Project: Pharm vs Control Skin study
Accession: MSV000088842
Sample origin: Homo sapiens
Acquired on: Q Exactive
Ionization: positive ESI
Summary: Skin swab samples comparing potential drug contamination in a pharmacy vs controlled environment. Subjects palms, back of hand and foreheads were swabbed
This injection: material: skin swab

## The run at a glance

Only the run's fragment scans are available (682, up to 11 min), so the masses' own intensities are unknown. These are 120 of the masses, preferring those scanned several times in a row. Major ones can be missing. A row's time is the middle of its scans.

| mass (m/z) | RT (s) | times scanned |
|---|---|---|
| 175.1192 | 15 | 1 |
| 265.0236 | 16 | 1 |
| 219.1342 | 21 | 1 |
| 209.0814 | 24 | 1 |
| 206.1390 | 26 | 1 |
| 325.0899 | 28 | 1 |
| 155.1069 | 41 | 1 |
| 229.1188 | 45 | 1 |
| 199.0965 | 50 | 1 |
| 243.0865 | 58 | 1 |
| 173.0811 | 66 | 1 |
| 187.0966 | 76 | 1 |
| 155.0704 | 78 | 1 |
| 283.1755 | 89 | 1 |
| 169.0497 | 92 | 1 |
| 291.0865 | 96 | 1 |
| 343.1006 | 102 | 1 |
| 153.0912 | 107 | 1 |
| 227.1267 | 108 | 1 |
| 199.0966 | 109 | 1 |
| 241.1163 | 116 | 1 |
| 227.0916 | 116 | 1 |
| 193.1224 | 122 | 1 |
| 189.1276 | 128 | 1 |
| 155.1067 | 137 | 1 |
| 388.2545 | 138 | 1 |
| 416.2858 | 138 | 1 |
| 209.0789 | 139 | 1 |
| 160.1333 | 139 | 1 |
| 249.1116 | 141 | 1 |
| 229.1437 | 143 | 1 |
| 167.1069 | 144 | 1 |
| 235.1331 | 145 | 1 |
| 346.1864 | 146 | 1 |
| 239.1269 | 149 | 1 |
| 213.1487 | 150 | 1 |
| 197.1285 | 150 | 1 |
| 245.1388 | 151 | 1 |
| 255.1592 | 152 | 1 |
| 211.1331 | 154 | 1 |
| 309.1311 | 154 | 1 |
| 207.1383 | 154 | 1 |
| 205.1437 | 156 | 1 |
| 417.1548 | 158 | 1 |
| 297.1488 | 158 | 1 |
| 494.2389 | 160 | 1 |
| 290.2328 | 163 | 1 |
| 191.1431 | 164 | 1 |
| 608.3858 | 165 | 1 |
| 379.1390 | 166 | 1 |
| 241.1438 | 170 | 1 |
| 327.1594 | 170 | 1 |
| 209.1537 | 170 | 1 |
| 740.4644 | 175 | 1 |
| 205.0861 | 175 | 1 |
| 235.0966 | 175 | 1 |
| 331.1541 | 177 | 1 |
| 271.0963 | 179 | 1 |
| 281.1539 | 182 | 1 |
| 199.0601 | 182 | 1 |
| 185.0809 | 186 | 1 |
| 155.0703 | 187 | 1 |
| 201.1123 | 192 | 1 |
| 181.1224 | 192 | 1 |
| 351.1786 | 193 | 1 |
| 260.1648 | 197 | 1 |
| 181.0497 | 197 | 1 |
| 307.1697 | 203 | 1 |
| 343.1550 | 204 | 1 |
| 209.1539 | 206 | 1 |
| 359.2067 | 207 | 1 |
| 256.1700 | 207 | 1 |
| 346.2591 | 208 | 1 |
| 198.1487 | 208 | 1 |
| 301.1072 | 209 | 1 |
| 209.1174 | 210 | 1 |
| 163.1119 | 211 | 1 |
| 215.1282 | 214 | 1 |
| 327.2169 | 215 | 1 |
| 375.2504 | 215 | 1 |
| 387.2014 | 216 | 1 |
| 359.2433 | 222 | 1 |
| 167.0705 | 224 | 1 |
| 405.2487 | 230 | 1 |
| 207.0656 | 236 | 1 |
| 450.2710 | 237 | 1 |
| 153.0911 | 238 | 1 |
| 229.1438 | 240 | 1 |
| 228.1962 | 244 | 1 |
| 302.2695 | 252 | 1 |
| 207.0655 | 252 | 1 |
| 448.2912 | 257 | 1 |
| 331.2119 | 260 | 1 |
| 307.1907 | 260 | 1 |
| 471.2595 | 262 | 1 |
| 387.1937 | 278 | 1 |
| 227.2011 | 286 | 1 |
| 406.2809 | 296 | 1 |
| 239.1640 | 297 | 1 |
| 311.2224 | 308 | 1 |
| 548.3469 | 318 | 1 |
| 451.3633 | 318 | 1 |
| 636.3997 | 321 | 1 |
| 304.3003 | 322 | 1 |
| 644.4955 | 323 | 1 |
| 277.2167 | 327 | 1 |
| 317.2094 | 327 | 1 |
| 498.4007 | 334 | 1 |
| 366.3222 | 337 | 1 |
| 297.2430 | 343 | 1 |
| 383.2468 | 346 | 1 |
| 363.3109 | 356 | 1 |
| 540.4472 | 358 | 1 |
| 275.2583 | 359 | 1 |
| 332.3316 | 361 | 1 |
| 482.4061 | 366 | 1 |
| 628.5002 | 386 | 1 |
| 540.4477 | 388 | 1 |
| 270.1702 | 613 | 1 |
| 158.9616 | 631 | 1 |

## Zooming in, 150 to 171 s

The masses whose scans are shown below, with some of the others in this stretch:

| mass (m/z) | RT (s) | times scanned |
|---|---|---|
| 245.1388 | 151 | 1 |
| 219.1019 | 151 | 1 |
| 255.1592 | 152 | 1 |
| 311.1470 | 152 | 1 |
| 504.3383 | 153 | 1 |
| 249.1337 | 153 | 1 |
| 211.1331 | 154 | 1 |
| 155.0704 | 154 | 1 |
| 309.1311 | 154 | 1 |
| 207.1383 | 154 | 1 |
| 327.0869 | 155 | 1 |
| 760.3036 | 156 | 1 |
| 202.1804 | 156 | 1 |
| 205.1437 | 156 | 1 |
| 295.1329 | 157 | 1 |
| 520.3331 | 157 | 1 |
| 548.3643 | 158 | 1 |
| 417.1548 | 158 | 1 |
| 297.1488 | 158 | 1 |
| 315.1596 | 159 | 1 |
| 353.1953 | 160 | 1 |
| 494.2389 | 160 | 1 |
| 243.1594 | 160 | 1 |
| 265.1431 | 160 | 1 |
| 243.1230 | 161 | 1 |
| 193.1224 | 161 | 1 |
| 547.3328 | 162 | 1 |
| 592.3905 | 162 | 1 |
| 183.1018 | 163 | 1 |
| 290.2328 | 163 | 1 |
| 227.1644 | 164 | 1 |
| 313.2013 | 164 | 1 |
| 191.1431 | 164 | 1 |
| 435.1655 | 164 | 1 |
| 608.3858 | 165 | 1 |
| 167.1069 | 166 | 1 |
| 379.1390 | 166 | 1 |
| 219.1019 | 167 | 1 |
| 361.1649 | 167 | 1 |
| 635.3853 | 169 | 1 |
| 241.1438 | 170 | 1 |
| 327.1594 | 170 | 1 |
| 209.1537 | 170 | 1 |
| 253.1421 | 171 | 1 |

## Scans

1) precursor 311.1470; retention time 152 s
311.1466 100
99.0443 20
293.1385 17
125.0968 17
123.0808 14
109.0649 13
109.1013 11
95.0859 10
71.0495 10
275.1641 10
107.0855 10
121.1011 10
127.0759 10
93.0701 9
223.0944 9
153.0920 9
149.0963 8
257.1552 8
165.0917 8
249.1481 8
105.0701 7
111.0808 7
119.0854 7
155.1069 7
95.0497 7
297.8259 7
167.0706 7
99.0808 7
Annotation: C14H24NaO6+; most likely C14H24O6 as [M+Na]+. No structure assigned. Confidence 0.86.
Peaks:
311.1466 C14H24NaO6+ precursor
223.0944 C10H16NaO4+
167.0706 C9H11O3+
165.0917 C10H13O2+
155.1069 C9H15O2+
153.0920 C9H13O2+
149.0963 C10H13O+
127.0759 C7H11O2+
125.0968 C8H13O+
123.0808 C8H11O+
121.1011 C9H13+
119.0854 C9H11+
111.0808 C7H11O+
109.1013 C8H13+
109.0649 C7H9O+
107.0855 C8H11+
105.0701 C8H9+
99.0808 C6H11O+
99.0443 C5H7O2+
95.0859 C7H11+
95.0497 C6H7O+
93.0701 C7H9+
71.0495 C4H7O+

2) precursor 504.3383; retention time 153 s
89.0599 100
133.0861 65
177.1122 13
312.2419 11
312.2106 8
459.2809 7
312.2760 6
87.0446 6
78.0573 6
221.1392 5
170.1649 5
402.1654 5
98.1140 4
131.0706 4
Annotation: Tentatively CCOCCOCCOCCOCCOCCOCCOCCOCCOCCOCCO (C22H46O11, [M+NH4]+). Confidence 0.62. Class: Organooxygen compounds.
Peaks:
459.2809 C20H43O11+
221.1392 C10H21O5+
177.1122 C8H17O4+
133.0861 C6H13O3+
131.0706 C6H11O3+
89.0599 C4H9O2+
87.0446 C4H7O2+
Ranked candidates for C22H46O11 [M+NH4]+:
CCOCCOCCOCCOCCOCCOCCOCCOCCOCCOCCO: 0.62
OCCOCCOCCOCCOCCCCOCCOCCOCCOCCOCCO: 0.03
not listed: 0.35

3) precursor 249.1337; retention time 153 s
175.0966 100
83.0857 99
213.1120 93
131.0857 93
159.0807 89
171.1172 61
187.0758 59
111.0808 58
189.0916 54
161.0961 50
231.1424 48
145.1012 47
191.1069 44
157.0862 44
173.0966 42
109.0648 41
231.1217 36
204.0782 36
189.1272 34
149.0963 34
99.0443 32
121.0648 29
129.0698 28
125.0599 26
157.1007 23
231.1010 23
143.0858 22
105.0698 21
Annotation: Tentatively the lipid MG 8:1;O2 (C11H20O6, [M+H]+). Confidence 0.83.
Peaks:
213.1120 C11H17O4+
175.0966 C8H15O4+
159.0807 C11H11O+
157.0862 C8H13O3+
149.0963 C10H13O+
131.0857 C10H11+
129.0698 C10H9+
125.0599 C7H9O2+
121.0648 C8H9O+
111.0808 C7H11O+
109.0648 C7H9O+
105.0698 C8H9+
99.0443 C5H7O2+
83.0857 C6H11+

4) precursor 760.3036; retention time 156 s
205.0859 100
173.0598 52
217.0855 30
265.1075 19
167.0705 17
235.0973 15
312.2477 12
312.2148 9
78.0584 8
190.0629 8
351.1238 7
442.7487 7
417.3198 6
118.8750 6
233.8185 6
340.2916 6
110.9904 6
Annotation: Likely Eleutheroside E, COc1cc(C2OCC3C(c4cc(OC)c(OC5OC(CO)C(O)C(O)C5O)c(OC)c4)OCC23)cc(OC)c1OC1OC(CO)C(O)C(O)C1O or a close isomer (C34H46O18, [M+NH4]+). Confidence 0.77. Class: Lignan glycosides.
Peaks:
351.1238 C21H19O5+
265.1075 C14H17O5+
235.0973 C13H15O4+
217.0855 C13H13O3+
205.0859 C12H13O3+
173.0598 C11H9O2+
167.0705 C9H11O3+

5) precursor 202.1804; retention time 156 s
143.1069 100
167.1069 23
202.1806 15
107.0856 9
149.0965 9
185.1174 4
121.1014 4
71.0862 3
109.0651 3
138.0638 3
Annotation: [M]+ of C11H24NO2, probably Hexanoylcholine, CCCCCC(=O)OCC[N+](C)(C)C. Confidence 0.72. Class: Organonitrogen compounds.
Peaks:
202.1806 C11H24NO2+ precursor
143.1069 C8H15O2+ (*CCOC(=O)CCCCC)
121.1014 C9H13+
107.0856 C8H11+
Ranked candidates for C11H24NO2 [M]+:
Hexanoylcholine, CCCCCC(=O)OCC[N+](C)(C)C: 0.72
not listed: 0.28

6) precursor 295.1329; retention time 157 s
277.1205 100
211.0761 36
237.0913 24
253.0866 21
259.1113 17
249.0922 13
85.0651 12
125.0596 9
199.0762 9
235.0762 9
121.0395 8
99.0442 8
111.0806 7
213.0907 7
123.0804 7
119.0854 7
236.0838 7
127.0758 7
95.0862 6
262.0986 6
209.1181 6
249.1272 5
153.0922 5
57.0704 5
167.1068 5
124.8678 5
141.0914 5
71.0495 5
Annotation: C19H19O3+; most likely C19H18O3 as [M+H]+. No structure assigned. Confidence 0.73.
Peaks:
259.1113 C19H15O+
253.0866 C16H13O3+
249.1272 C18H17O+
249.0922 C17H13O2+
237.0913 C16H13O2+
235.0762 C16H11O2+
213.0907 C14H13O2+
211.0761 C14H11O2+
199.0762 C13H11O2+
153.0922 C9H13O2+
141.0914 C8H13O2+
127.0758 C7H11O2+
125.0596 C7H9O2+
123.0804 C8H11O+
119.0854 C9H11+
111.0806 C7H11O+
99.0442 C5H7O2+
95.0862 C7H11+
85.0651 C5H9O+
71.0495 C4H7O+
57.0704 C4H9+

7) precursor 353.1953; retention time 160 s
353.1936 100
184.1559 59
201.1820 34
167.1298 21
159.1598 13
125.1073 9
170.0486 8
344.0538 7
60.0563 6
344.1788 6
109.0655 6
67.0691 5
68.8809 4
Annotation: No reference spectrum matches. Formula: undetermined. Small ions: 167.1298 C8H15N4+, 125.1073 C7H13N2+.

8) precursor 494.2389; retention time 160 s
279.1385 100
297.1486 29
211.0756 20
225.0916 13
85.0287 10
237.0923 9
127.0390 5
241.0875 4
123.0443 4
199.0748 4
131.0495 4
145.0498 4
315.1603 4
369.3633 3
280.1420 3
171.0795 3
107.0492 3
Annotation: C25H36NO9+; most likely C25H32O9 as [M+NH4]+. No structure assigned. Some main peaks are unassigned, so the spectrum may be mixed.

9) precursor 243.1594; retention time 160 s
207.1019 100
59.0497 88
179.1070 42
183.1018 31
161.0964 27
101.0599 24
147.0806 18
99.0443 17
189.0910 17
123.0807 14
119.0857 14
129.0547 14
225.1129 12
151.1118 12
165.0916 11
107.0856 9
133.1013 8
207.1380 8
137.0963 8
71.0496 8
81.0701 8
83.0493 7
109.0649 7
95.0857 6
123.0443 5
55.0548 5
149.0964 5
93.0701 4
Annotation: C13H23O4+; most likely C13H22O4 as [M+H]+. No structure assigned. Confidence 0.85.
Peaks:
207.1380 C13H19O2+
183.1018 C10H15O3+
179.1070 C11H15O2+
165.0916 C10H13O2+
161.0964 C11H13O+
151.1118 C10H15O+
149.0964 C10H13O+
147.0806 C10H11O+
137.0963 C9H13O+
133.1013 C10H13+
129.0547 C6H9O3+
123.0807 C8H11O+
123.0443 C7H7O2+
119.0857 C9H11+
109.0649 C7H9O+
107.0856 C8H11+
101.0599 C5H9O2+
99.0443 C5H7O2+
95.0857 C7H11+
93.0701 C7H9+
83.0493 C5H7O+
81.0701 C6H9+
71.0496 C4H7O+
59.0497 C3H7O+
55.0548 C4H7+

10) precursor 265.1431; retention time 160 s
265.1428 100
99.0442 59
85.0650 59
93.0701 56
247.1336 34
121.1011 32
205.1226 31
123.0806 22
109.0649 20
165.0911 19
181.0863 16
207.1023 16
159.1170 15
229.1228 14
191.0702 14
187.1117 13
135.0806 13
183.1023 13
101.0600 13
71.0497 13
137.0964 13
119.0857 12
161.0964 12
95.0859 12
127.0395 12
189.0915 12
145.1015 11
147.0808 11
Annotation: Ion formula C15H21O4+; adduct and structure open. Confidence 1.00.
Peaks:
265.1428 C15H21O4+ precursor
247.1336 C15H19O3+
229.1228 C15H17O2+
207.1023 C12H15O3+
205.1226 C13H17O2+
191.0702 C11H11O3+
189.0915 C12H13O2+
187.1117 C13H15O+
183.1023 C10H15O3+
181.0863 C10H13O3+
165.0911 C10H13O2+
161.0964 C11H13O+
159.1170 C12H15+
147.0808 C10H11O+
145.1015 C11H13+
137.0964 C9H13O+
135.0806 C9H11O+
127.0395 C6H7O3+
123.0806 C8H11O+
121.1011 C9H13+
119.0857 C9H11+
109.0649 C7H9O+
101.0600 C5H9O2+
99.0442 C5H7O2+
95.0859 C7H11+
93.0701 C7H9+
85.0650 C5H9O+
71.0497 C4H7O+

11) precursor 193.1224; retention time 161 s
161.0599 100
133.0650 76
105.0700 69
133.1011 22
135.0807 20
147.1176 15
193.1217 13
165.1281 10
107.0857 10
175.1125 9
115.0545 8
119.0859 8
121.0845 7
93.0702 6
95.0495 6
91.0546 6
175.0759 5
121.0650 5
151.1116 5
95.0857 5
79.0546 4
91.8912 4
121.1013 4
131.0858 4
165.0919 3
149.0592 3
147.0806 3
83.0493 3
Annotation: Ion formula C12H17O2+; adduct and structure open. Confidence 0.99.
Peaks:
193.1217 C12H17O2+ precursor
175.1125 C12H15O+
165.1281 C11H17O+
151.1116 C10H15O+
147.1176 C11H15+
135.0807 C9H11O+
133.1011 C10H13+
133.0650 C9H9O+
121.0650 C8H9O+
119.0859 C9H11+
115.0545 C9H7+
107.0857 C8H11+
105.0700 C8H9+
95.0857 C7H11+
95.0495 C6H7O+
93.0702 C7H9+
91.0546 C7H7+
79.0546 C6H7+

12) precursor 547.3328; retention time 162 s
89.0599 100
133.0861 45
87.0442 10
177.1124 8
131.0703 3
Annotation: Tentatively dodecaethylene glycol, OCCOCCOCCOCCOCCOCCOCCOCCOCCOCCOCCOCCO (C24H50O13, [M+H]+). Confidence 0.65.
Peaks:
177.1124 C8H17O4+
133.0861 C6H13O3+
89.0599 C4H9O2+
87.0442 C4H7O2+
Ranked candidates for C24H50O13 [M+H]+:
dodecaethylene glycol, OCCOCCOCCOCCOCCOCCOCCOCCOCCOCCOCCOCCO: 0.65
not listed: 0.35

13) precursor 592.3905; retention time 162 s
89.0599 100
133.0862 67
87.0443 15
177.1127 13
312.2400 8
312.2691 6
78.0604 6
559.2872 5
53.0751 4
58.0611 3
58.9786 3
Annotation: C26H58NO13+; most likely C26H54O13 as [M+NH4]+. No structure assigned. Confidence 0.74.
Peaks:
312.2691 C22H34N+
177.1127 C8H17O4+
133.0862 C6H13O3+
89.0599 C4H9O2+
87.0443 C4H7O2+
Ranked candidates for C26H54O13 [M+NH4]+:
CCOCCOCCOCCOCCOCCOCCOCCOCCOCCOCCOCCOCCO: 0.43
OCCOCCOCCOCCOCCOCCCCOCCOCCOCCOCCOCCOCCO: 0.05
not listed: 0.52

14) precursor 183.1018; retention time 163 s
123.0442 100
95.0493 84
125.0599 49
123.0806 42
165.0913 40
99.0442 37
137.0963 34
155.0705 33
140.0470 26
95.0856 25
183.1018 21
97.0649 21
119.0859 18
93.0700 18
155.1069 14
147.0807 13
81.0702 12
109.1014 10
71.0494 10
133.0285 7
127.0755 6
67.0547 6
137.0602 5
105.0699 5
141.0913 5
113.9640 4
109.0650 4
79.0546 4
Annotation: Ion formula C10H15O3+; adduct and structure open. Confidence 1.00.
Peaks:
183.1018 C10H15O3+ precursor
165.0913 C10H13O2+
155.1069 C9H15O2+
155.0705 C8H11O3+
147.0807 C10H11O+
141.0913 C8H13O2+
140.0470 C7H8O3+•
137.0963 C9H13O+
137.0602 C8H9O2+
127.0755 C7H11O2+
125.0599 C7H9O2+
123.0806 C8H11O+
123.0442 C7H7O2+
119.0859 C9H11+
109.1014 C8H13+
105.0699 C8H9+
99.0442 C5H7O2+
97.0649 C6H9O+
95.0856 C7H11+
95.0493 C6H7O+
93.0700 C7H9+
81.0702 C6H9+
71.0494 C4H7O+
67.0547 C5H7+

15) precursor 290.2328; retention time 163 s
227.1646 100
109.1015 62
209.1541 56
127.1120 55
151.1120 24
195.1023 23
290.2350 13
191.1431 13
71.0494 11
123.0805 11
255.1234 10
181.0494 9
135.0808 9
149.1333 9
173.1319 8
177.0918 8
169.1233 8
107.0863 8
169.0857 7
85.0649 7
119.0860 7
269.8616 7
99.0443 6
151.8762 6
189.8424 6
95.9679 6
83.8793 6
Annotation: Tentative composition C15H32NO4+. Confidence 0.85.
Peaks:
290.2350 C15H32NO4+ precursor
227.1646 C13H23O3+
209.1541 C13H21O2+
191.1431 C13H19O+
173.1319 C13H17+
151.1120 C10H15O+
149.1333 C11H17+
135.0808 C9H11O+
127.1120 C8H15O+
123.0805 C8H11O+
119.0860 C9H11+
109.1015 C8H13+
107.0863 C8H11+
99.0443 C5H7O2+
85.0649 C5H9O+
71.0494 C4H7O+

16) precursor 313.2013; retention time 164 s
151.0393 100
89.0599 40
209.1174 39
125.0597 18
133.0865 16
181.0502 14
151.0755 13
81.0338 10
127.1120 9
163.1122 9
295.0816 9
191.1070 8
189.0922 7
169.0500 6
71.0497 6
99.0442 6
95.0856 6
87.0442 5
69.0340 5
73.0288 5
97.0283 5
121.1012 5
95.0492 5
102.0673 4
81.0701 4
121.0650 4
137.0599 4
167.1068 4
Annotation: C17H29O5+; most likely C17H28O5 as [M+H]+. No structure assigned. Confidence 0.77.
Peaks:
209.1174 C12H17O3+
169.0500 C8H9O4+
163.1122 C11H15O+
151.0755 C9H11O2+
151.0393 C8H7O3+
137.0599 C8H9O2+
127.1120 C8H15O+
125.0597 C7H9O2+
121.1012 C9H13+
121.0650 C8H9O+
99.0442 C5H7O2+
97.0283 C5H5O2+
95.0856 C7H11+
95.0492 C6H7O+
87.0442 C4H7O2+
81.0701 C6H9+
81.0338 C5H5O+
73.0288 C3H5O2+
71.0497 C4H7O+
69.0340 C4H5O+
Ranked candidates for C17H28O5 [M+H]+:
Arteether, CCOC1OC2OC3(C)CCC4C(C)CCC(C1C)C24OO3: 0.08
CCC1OC(=O)C(C)C(O)C(C)CC(C)(O)C(=O)C=CC1C: 0.03
not listed: 0.89

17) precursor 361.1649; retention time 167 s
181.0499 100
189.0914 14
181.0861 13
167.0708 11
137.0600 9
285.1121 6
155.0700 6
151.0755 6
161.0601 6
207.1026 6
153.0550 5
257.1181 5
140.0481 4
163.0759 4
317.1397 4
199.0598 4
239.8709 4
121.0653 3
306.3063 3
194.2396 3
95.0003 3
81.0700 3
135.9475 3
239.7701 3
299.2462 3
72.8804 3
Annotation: C20H25O6+; most likely C20H24O6 as [M+H]+. No structure assigned. Confidence 0.72.
Peaks:
285.1121 C17H17O4+
257.1181 C16H17O3+
207.1026 C12H15O3+
189.0914 C12H13O2+
181.0861 C10H13O3+
181.0499 C9H9O4+
167.0708 C9H11O3+
161.0601 C10H9O2+
155.0700 C8H11O3+
153.0550 C8H9O3+
151.0755 C9H11O2+
137.0600 C8H9O2+

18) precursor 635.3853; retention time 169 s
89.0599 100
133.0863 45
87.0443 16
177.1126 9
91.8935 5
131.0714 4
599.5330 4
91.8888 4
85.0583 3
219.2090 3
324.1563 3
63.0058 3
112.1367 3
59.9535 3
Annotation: [M+H]+ of C28H58O15, probably HO-PEG14-OH, OCCOCCOCCOCCOCCOCCOCCOCCOCCOCCOCCOCCOCCOCCO. Confidence 0.82.
Peaks:
177.1126 C8H17O4+ (*CCOCCOCCOCCO)
133.0863 C6H13O3+ (*CCOCCOCCO)
131.0714 C6H11O3+
89.0599 C4H9O2+ (*CCOCCO)
87.0443 C4H7O2+
Ranked candidates for C28H58O15 [M+H]+:
HO-PEG14-OH, OCCOCCOCCOCCOCCOCCOCCOCCOCCOCCOCCOCCOCCOCCO: 0.82
not listed: 0.18

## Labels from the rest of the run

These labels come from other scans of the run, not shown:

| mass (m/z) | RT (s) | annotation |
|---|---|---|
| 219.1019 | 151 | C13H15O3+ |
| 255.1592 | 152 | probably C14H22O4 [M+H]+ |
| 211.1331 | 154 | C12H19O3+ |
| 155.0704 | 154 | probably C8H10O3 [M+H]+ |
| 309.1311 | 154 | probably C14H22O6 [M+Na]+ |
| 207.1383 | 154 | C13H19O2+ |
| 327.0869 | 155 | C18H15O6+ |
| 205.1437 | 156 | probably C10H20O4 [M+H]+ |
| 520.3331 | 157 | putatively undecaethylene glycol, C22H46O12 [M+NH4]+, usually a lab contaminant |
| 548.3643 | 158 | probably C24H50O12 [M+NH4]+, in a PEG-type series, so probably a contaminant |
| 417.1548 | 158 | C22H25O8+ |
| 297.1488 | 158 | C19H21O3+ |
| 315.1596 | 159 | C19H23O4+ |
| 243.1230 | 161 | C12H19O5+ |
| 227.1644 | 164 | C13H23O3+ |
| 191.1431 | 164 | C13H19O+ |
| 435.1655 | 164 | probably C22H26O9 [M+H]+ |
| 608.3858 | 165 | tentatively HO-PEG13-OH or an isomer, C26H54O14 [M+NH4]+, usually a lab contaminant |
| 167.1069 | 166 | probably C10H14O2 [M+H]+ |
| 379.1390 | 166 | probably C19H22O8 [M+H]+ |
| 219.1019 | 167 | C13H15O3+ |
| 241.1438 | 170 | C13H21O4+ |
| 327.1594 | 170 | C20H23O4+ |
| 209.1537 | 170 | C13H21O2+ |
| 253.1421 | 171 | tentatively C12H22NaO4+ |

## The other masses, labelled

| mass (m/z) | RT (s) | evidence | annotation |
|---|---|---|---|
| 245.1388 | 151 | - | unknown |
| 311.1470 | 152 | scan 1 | probably C14H24O6 [M+Na]+ |
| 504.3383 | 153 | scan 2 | tentatively CCOCCOCCOCCOCCOCCOCCOCCOCCOCCOCCO, C22H46O11 [M+NH4]+, usually a lab contaminant |
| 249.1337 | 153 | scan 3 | tentatively MG 8:1;O2, C11H20O6 [M+H]+ |
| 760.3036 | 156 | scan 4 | likely Eleutheroside E or an isomer, C34H46O18 [M+NH4]+ |
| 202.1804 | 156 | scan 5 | likely Hexanoylcholine, C11H24NO2 [M]+ |
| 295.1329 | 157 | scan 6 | probably C19H18O3 [M+H]+ |
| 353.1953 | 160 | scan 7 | unknown |
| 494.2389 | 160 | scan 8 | probably C25H32O9 [M+NH4]+ (the spectrum may be mixed) |
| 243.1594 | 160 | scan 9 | probably C13H22O4 [M+H]+ |
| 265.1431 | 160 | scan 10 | C15H21O4+ |
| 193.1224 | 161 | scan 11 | C12H17O2+ |
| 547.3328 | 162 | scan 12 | tentatively dodecaethylene glycol, C24H50O13 [M+H]+, usually a lab contaminant |
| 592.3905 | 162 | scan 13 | probably C26H54O13 [M+NH4]+, in a PEG-type series, so probably a contaminant |
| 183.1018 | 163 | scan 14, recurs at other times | C10H15O3+ (perhaps background, or a peak's tail) |
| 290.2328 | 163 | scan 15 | tentatively C15H32NO4+ |
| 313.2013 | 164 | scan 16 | probably C17H28O5 [M+H]+ |
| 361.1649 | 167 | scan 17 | probably C20H24O6 [M+H]+ |
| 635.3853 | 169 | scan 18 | likely HO-PEG14-OH, C28H58O15 [M+H]+, usually a lab contaminant |